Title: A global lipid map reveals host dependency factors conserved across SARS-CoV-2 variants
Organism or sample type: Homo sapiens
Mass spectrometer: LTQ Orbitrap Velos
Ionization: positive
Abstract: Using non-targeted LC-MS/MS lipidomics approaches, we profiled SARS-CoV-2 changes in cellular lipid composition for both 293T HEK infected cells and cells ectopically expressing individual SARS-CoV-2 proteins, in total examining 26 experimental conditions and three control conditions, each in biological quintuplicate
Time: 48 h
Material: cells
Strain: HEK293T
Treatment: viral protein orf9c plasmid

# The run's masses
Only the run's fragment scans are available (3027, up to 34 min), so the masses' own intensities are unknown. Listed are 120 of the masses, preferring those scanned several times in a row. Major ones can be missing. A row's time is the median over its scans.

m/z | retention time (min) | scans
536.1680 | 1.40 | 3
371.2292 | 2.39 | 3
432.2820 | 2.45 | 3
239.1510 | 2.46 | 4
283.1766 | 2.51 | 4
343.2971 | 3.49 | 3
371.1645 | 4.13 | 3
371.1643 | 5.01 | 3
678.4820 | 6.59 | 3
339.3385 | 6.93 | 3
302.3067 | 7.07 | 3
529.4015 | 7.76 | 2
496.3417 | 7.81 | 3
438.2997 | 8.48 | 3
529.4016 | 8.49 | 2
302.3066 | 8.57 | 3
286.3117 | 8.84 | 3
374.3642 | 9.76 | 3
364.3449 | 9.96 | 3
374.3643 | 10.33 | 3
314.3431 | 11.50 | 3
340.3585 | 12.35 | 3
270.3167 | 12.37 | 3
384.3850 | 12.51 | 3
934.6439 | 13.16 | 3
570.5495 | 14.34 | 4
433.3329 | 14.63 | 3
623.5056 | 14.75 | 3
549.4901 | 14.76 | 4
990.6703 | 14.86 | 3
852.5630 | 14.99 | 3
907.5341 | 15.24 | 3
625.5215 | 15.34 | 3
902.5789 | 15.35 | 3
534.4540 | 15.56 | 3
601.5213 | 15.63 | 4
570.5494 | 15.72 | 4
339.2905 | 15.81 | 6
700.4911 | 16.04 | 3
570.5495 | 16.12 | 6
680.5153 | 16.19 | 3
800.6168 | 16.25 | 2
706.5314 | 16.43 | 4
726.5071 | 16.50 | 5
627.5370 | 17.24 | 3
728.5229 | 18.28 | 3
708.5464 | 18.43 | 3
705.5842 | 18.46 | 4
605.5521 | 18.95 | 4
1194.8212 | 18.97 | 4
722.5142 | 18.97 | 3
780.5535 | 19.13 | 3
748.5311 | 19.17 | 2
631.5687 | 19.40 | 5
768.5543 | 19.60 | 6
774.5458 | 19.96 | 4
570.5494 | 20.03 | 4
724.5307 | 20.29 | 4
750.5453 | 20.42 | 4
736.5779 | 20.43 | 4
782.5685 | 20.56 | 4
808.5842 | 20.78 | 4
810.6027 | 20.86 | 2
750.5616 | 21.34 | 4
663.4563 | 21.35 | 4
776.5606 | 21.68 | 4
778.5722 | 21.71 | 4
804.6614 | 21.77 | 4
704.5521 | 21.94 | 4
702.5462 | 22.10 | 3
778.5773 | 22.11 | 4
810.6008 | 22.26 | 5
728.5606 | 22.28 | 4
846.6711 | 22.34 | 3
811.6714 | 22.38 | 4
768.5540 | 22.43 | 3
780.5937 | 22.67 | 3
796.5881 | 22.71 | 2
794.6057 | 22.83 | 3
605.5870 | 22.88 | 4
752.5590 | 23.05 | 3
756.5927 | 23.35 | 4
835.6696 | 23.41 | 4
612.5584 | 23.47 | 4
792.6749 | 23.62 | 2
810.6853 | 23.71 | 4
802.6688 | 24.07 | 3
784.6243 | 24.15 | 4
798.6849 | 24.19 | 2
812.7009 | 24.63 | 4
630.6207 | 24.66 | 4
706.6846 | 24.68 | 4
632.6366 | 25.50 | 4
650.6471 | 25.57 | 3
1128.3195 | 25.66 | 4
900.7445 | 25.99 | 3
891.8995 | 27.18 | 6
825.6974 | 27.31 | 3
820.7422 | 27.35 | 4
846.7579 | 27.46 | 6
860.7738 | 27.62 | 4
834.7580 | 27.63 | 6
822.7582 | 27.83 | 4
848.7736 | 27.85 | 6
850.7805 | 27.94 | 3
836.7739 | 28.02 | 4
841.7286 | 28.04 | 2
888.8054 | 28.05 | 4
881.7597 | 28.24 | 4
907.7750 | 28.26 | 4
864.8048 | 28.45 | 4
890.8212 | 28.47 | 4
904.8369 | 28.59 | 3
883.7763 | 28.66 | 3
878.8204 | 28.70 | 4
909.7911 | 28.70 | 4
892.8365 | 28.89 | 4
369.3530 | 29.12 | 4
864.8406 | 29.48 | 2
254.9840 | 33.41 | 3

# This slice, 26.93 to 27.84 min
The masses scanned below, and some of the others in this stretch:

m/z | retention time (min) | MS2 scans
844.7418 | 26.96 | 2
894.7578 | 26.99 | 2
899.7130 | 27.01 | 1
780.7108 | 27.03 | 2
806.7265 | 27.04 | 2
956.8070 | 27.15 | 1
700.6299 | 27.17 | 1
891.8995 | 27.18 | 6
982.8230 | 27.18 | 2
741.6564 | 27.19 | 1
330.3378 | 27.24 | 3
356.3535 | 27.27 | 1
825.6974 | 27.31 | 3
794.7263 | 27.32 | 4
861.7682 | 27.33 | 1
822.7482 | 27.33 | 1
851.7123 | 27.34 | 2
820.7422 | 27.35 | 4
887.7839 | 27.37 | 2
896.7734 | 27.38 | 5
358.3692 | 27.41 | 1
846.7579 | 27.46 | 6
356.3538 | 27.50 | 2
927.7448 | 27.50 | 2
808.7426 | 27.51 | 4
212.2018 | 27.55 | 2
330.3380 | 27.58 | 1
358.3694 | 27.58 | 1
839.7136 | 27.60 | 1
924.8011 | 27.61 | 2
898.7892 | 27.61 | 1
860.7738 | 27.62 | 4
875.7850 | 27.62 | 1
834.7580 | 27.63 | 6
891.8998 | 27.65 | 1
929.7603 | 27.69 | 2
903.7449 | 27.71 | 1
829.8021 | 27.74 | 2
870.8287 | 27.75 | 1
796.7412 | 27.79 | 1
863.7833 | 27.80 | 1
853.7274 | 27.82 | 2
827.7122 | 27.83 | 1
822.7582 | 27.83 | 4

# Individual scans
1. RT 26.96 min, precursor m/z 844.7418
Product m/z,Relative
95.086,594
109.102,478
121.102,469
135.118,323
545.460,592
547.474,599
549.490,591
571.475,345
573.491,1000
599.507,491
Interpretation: The ion is C53H98NO6+.
Fragment ions: 599.507 C39H67O4+ | 573.491 C37H65O4+ | 571.475 C37H63O4+ | 549.490 C35H65O4+ | 547.474 C35H63O4+ | 545.460 C35H61O4+ | 135.118 C10H15+ | 121.102 C9H13+ | 109.102 C8H13+ | 95.086 C7H11+

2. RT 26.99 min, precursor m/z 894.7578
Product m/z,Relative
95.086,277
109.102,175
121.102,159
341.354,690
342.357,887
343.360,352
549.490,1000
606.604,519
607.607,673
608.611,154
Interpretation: The ion is C57H100NO6+. Likely class: Glycerolipids.
Fragment ions: 607.607 C43H77N+• | 549.490 C35H65O4+ | 121.102 C9H13+ | 109.102 C8H13+ | 95.086 C7H11+

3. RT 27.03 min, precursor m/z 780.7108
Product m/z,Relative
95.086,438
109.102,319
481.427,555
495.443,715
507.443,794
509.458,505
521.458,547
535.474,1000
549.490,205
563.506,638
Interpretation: triacylglycerol; TG 45:1; C48H90O6; [M+NH4]+.
Fragment ions: 563.506 C36H67O4+ | 549.490 C35H65O4+ | 535.474 C34H63O4+ | 521.458 C33H61O4+ | 509.458 C32H61O4+ | 507.443 C32H59O4+ | 495.443 C31H59O4+ | 481.427 C30H57O4+ | 109.102 C8H13+ | 95.086 C7H11+

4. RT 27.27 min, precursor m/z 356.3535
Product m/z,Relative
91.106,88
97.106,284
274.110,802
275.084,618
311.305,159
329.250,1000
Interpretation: The ion is C22H46NO2+.

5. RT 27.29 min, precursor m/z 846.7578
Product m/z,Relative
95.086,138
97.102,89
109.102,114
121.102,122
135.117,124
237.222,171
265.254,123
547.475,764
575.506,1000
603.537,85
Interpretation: [M+NH4]+ of TG 50:3, C53H96O6 (rule-based lipid annotation).
Fragment ions: 603.537 C39H71O4+ | 575.506 C37H67O4+ | 547.475 C35H63O4+ | 265.254 C18H33O+ | 237.222 C16H29O+ | 135.117 C10H15+ | 121.102 C9H13+ | 109.102 C8H13+ | 97.102 C7H13+ | 95.086 C7H11+

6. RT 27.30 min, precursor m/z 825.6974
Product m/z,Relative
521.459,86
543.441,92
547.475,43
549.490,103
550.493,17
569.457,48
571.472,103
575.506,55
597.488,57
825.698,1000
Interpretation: Ion C51H94NaO6+, likely [M+Na]+ of C51H94O6; structure open.
Fragment ions: 825.698 precursor | 597.488 C37H66NaO4+ | 575.506 C37H67O4+ | 571.472 C35H64NaO4+ | 569.457 C35H62NaO4+ | 549.490 C35H65O4+ | 547.475 C35H63O4+ | 543.441 C33H60NaO4+ | 521.459 C33H61O4+

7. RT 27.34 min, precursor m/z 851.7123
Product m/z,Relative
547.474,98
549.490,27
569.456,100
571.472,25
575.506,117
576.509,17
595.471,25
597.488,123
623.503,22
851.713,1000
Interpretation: Ion C53H96NaO6+, likely [M+Na]+ of C53H96O6; structure open.
Fragment ions: 851.713 precursor | 623.503 C39H68NaO4+ | 597.488 C37H66NaO4+ | 595.471 C37H64NaO4+ | 575.506 C37H67O4+ | 571.472 C35H64NaO4+ | 569.456 C35H62NaO4+ | 549.490 C35H65O4+ | 547.474 C35H63O4+

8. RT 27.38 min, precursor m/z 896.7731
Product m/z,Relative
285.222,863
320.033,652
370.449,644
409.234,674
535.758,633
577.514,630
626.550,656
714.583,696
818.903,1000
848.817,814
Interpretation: Tentative composition C57H102NO6+.

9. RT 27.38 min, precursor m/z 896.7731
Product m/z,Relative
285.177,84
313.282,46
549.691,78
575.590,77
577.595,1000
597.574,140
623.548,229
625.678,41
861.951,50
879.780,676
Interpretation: Ion C57H102NO6+, likely [M+NH4]+ of C57H98O6; structure open.

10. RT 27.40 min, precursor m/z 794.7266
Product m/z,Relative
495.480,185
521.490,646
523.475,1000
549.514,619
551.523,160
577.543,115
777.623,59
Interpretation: The ion is C49H96NO6+.
Fragment ions: 523.475 C33H63O4+ | 495.480 C32H63O3+

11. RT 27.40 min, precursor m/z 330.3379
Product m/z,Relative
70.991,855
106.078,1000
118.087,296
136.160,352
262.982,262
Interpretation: The ion is C20H44NO2+. Much of the strong signal is not assigned to this ion.

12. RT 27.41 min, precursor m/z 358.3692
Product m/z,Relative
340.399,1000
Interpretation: The ion is C22H48NO2+. Much of the strong signal is not assigned to this ion.

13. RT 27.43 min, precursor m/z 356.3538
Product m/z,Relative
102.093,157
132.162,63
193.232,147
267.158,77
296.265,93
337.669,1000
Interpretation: Tentative composition C22H46NO2+.

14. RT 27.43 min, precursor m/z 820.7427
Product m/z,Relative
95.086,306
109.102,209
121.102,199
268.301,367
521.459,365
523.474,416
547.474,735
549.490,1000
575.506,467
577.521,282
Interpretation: Appears at about the same time as scan 6, and together they fit one molecule, C51H94O6, as [M+Na]+ there and [M+NH4]+ here. The ion is then C51H98NO6+.
Fragment ions: 577.521 C37H69O4+ | 575.506 C37H67O4+ | 549.490 C35H65O4+ | 547.474 C35H63O4+ | 523.474 C33H63O4+ | 521.459 C33H61O4+ | 268.301 C18H38N+ | 121.102 C9H13+ | 109.102 C8H13+ | 95.086 C7H11+

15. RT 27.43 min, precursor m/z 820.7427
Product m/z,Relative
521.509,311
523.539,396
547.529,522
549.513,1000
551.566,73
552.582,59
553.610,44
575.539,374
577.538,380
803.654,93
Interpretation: Elutes with scan 6, and the two masses fit one molecule, C51H94O6, as [M+Na]+ there and [M+NH4]+ here. That would make the ion C51H98NO6+.

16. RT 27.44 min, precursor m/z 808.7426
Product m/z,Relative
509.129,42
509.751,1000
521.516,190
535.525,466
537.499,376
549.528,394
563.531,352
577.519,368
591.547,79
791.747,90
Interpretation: Tentative composition C50H98NO6+.

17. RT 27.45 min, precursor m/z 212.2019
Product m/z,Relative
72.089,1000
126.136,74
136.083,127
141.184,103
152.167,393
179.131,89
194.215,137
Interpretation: Tentative composition C13H26NO+. This scan alone may not settle the call. Much of the strong signal is not assigned to this ion.

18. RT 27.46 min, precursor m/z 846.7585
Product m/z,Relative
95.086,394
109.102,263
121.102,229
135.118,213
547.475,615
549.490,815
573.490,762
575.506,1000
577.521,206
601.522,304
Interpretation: triacylglycerol; TG 50:3; C53H96O6; [M+NH4]+.
Fragment ions: 601.522 C39H69O4+ | 577.521 C37H69O4+ | 575.506 C37H67O4+ | 573.490 C37H65O4+ | 549.490 C35H65O4+ | 547.475 C35H63O4+ | 135.118 C10H15+ | 121.102 C9H13+ | 109.102 C8H13+ | 95.086 C7H11+

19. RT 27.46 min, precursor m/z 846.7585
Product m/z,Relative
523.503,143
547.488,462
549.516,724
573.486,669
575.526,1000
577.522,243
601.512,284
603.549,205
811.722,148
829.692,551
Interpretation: The ion is C53H100NO6+.

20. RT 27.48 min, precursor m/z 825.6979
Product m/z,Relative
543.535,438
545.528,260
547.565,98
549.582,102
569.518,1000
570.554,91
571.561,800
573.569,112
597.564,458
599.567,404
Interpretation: The ion is C51H94NaO6+. This scan alone may not settle the call.

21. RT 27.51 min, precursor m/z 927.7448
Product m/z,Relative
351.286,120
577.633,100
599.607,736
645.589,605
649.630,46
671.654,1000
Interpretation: The ion is C59H100NaO6+. This scan alone may not settle the call.

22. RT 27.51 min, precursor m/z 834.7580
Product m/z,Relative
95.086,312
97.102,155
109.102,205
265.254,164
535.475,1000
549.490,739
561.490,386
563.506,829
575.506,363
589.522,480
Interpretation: Lipid: TG 49:2 (C52H96O6, [M+NH4]+). Sum composition; the individual chains are not resolved.
Fragment ions: 589.522 C38H69O4+ | 575.506 C37H67O4+ | 563.506 C36H67O4+ | 561.490 C36H65O4+ | 549.490 C35H65O4+ | 535.475 C34H63O4+ | 265.254 C18H33O+ | 109.102 C8H13+ | 97.102 C7H13+ | 95.086 C7H11+

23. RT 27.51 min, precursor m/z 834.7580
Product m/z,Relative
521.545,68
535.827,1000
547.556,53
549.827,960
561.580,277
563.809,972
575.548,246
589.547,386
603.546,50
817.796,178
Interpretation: Tentative composition C52H100NO6+. Much of the strong signal is not assigned to this ion.

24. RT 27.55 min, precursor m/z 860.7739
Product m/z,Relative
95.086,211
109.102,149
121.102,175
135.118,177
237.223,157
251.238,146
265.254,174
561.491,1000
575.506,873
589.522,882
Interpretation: Lipid: TG 51:3 (C54H98O6, [M+NH4]+).
Fragment ions: 589.522 C38H69O4+ | 575.506 C37H67O4+ | 561.491 C36H65O4+ | 265.254 C18H33O+ | 251.238 C17H31O+ | 237.223 C16H29O+ | 135.118 C10H15+ | 121.102 C9H13+ | 109.102 C8H13+ | 95.086 C7H11+

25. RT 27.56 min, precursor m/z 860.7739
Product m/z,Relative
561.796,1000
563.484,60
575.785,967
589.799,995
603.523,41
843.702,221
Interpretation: Tentative composition C54H102NO6+. This scan alone may not settle the call. Much of the strong signal is not assigned to this ion.

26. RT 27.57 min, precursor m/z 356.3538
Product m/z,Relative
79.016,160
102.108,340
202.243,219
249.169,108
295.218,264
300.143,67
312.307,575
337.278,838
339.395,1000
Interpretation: Tentative composition C22H46NO2+. Much of the strong signal is not assigned to this ion.

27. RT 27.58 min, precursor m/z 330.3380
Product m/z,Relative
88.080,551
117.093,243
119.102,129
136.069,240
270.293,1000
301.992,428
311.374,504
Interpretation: The ion is C20H44NO2+. Much of the strong signal is not assigned to this ion.

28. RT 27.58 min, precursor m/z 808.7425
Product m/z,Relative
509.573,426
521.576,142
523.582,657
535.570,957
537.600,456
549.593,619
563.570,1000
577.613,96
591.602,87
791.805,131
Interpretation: Tentative composition C50H98NO6+. This scan alone may not settle the call.

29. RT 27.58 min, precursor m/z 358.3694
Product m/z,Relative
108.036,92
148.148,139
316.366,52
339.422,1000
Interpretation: Tentative composition C22H48NO2+. Much of the strong signal is not assigned to this ion.

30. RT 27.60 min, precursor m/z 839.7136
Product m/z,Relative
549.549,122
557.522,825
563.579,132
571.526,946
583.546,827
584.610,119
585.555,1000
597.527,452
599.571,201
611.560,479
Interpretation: Elutes with scan 22, and the two masses fit one molecule, C52H96O6, as [M+NH4]+ there and [M+Na]+ here. That would make the ion C52H96NaO6+.

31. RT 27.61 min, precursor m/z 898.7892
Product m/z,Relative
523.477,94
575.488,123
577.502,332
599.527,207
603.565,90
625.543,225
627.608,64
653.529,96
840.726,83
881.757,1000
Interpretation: Tentative composition C57H104NO6+.

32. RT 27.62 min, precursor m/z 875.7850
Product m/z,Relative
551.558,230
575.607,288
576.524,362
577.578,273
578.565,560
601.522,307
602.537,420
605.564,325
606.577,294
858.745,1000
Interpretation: The ion is C54H103N2O6+. Another ion of the same compound would help confirm this.
Fragment ions: 605.564 C38H73N2O3+ | 602.537 C35H72NO6+ | 601.522 C39H69O4+ | 576.524 C33H70NO6+ | 551.558 C40H71+

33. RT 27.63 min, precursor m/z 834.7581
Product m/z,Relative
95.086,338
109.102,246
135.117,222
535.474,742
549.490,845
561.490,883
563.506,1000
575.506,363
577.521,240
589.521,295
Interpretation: [M+NH4]+ of TG 49:2, C52H96O6 (rule-based lipid annotation).
Fragment ions: 589.521 C38H69O4+ | 577.521 C37H69O4+ | 575.506 C37H67O4+ | 563.506 C36H67O4+ | 561.490 C36H65O4+ | 549.490 C35H65O4+ | 535.474 C34H63O4+ | 135.117 C10H15+ | 109.102 C8H13+ | 95.086 C7H11+

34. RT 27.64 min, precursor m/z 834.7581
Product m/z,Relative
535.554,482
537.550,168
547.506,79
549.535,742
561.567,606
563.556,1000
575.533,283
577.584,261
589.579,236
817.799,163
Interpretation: Tentative composition C52H100NO6+.

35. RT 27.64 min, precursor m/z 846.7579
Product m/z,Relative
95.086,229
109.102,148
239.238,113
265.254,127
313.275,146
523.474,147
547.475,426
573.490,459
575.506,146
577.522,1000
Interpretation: Level 3: TG 50:3 | C53H96O6 | [M+NH4]+.
Fragment ions: 577.522 C37H69O4+ | 575.506 C37H67O4+ | 573.490 C37H65O4+ | 547.475 C35H63O4+ | 523.474 C33H63O4+ | 313.275 C19H37O3+ | 265.254 C18H33O+ | 239.238 C16H31O+ | 109.102 C8H13+ | 95.086 C7H11+

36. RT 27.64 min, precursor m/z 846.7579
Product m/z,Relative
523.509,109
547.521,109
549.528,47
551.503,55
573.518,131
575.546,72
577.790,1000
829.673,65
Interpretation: Tentative composition C53H100NO6+. This scan alone may not settle the call. Much of the strong signal is not assigned to this ion.

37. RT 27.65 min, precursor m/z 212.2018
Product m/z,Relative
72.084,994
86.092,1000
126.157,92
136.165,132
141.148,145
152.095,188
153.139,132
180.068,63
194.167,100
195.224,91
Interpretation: Tentative composition C13H26NO+. This scan alone may not settle the call. Much of the strong signal is not assigned to this ion.

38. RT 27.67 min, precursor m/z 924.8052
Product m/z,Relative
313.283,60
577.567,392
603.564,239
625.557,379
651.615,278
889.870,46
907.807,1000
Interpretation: Tentative composition C59H106NO6+.

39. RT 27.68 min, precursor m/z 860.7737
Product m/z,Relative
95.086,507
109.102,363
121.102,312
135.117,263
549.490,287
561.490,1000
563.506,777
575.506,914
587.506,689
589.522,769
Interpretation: Level 3: TG 51:3 | C54H98O6 | [M+NH4]+.
Fragment ions: 589.522 C38H69O4+ | 587.506 C38H67O4+ | 575.506 C37H67O4+ | 563.506 C36H67O4+ | 561.490 C36H65O4+ | 549.490 C35H65O4+ | 135.117 C10H15+ | 121.102 C9H13+ | 109.102 C8H13+ | 95.086 C7H11+

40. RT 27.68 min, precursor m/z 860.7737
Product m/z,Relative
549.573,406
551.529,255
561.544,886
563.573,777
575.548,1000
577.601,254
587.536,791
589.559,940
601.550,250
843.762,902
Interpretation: Tentative composition C54H102NO6+.

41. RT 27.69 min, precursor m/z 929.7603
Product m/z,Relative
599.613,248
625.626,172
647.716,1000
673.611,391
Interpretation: The ion is C59H102NaO6+. This scan alone may not settle the call.

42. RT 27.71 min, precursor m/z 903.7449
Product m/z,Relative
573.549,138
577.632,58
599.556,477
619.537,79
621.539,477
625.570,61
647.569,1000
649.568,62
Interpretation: The ion is C57H100NaO6+. This scan alone may not settle the call.

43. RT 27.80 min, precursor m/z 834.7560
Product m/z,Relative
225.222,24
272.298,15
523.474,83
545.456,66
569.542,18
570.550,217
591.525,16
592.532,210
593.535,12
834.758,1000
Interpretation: Tentative composition C52H100NO6+. This scan alone may not settle the call.
Fragment ions: 834.758 precursor | 592.532 C37H70NO4+ | 570.550 C35H72NO4+ | 523.474 C33H63O4+ | 225.222 C15H29O+

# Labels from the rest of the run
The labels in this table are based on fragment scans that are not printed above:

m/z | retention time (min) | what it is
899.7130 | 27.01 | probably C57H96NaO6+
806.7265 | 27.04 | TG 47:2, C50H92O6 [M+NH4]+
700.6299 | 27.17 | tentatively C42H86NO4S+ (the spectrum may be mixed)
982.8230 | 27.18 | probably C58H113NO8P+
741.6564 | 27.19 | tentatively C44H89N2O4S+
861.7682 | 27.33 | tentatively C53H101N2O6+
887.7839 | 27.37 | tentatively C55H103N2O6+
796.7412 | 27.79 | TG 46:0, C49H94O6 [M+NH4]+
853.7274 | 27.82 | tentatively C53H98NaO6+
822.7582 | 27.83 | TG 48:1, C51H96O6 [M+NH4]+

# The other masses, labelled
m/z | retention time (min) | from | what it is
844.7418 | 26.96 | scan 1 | C53H98NO6+
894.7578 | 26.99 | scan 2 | C57H100NO6+
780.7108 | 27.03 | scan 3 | TG 45:1, C48H90O6 [M+NH4]+
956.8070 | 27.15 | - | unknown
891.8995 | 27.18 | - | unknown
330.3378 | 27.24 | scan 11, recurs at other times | probably C20H44NO2+ (the spectrum may be mixed) (perhaps background, or a peak's tail)
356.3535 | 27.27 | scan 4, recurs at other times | probably C22H46NO2+ (perhaps background, or a peak's tail)
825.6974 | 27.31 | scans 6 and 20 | probably C51H94O6 [M+Na]+
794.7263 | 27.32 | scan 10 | C49H96NO6+
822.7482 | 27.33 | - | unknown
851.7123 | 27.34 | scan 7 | probably C53H96O6 [M+Na]+
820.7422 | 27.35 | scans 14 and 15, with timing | probably [M+NH4]+ of the molecule that gives 825.6974 (C51H94O6)
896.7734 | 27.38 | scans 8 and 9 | probably C57H98O6 [M+NH4]+
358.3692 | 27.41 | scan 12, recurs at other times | probably C22H48NO2+ (the spectrum may be mixed) (perhaps background, or a peak's tail)
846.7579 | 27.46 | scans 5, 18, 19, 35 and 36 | TG 50:3, C53H96O6 [M+NH4]+
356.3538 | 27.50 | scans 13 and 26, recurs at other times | tentatively C22H46NO2+ (perhaps background, or a peak's tail)
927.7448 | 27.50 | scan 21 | probably C59H100NaO6+
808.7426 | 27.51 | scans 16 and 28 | tentatively C50H98NO6+
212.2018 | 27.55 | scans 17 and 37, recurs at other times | tentatively C13H26NO+ (the spectrum may be mixed) (perhaps background, or a peak's tail)
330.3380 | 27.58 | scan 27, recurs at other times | probably C20H44NO2+ (the spectrum may be mixed) (perhaps background, or a peak's tail)
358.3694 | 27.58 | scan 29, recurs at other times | tentatively C22H48NO2+ (the spectrum may be mixed) (perhaps background, or a peak's tail)
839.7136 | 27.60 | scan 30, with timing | probably [M+Na]+ of the molecule that gives 834.7580 (TG 49:2)
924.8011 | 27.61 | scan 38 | tentatively C59H106NO6+
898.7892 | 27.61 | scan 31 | tentatively C57H104NO6+
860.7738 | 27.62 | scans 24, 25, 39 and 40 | TG 51:3, C54H98O6 [M+NH4]+
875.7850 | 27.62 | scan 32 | probably C54H103N2O6+
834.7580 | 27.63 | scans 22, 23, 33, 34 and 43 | TG 49:2, C52H96O6 [M+NH4]+
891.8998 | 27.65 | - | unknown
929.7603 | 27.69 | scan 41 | probably C59H102NaO6+
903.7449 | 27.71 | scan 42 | probably C57H100NaO6+
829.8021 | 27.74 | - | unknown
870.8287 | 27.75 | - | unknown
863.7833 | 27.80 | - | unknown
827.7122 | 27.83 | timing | probably [M+Na]+ of the molecule that gives 822.7582 (TG 48:1)

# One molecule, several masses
- At 27.31 min, 2 masses probably come from one molecule, C51H94O6: 825.6974 [M+Na]+ and 820.7422 [M+NH4]+.
- At 27.63 min, 2 masses probably come from one molecule, TG 49:2 (C52H96O6): 834.7580 [M+NH4]+ and 839.7136 [M+Na]+.
- At 27.83 min, 2 masses probably come from one molecule, TG 48:1 (C51H96O6): 822.7582 [M+NH4]+ and 827.7122 [M+Na]+.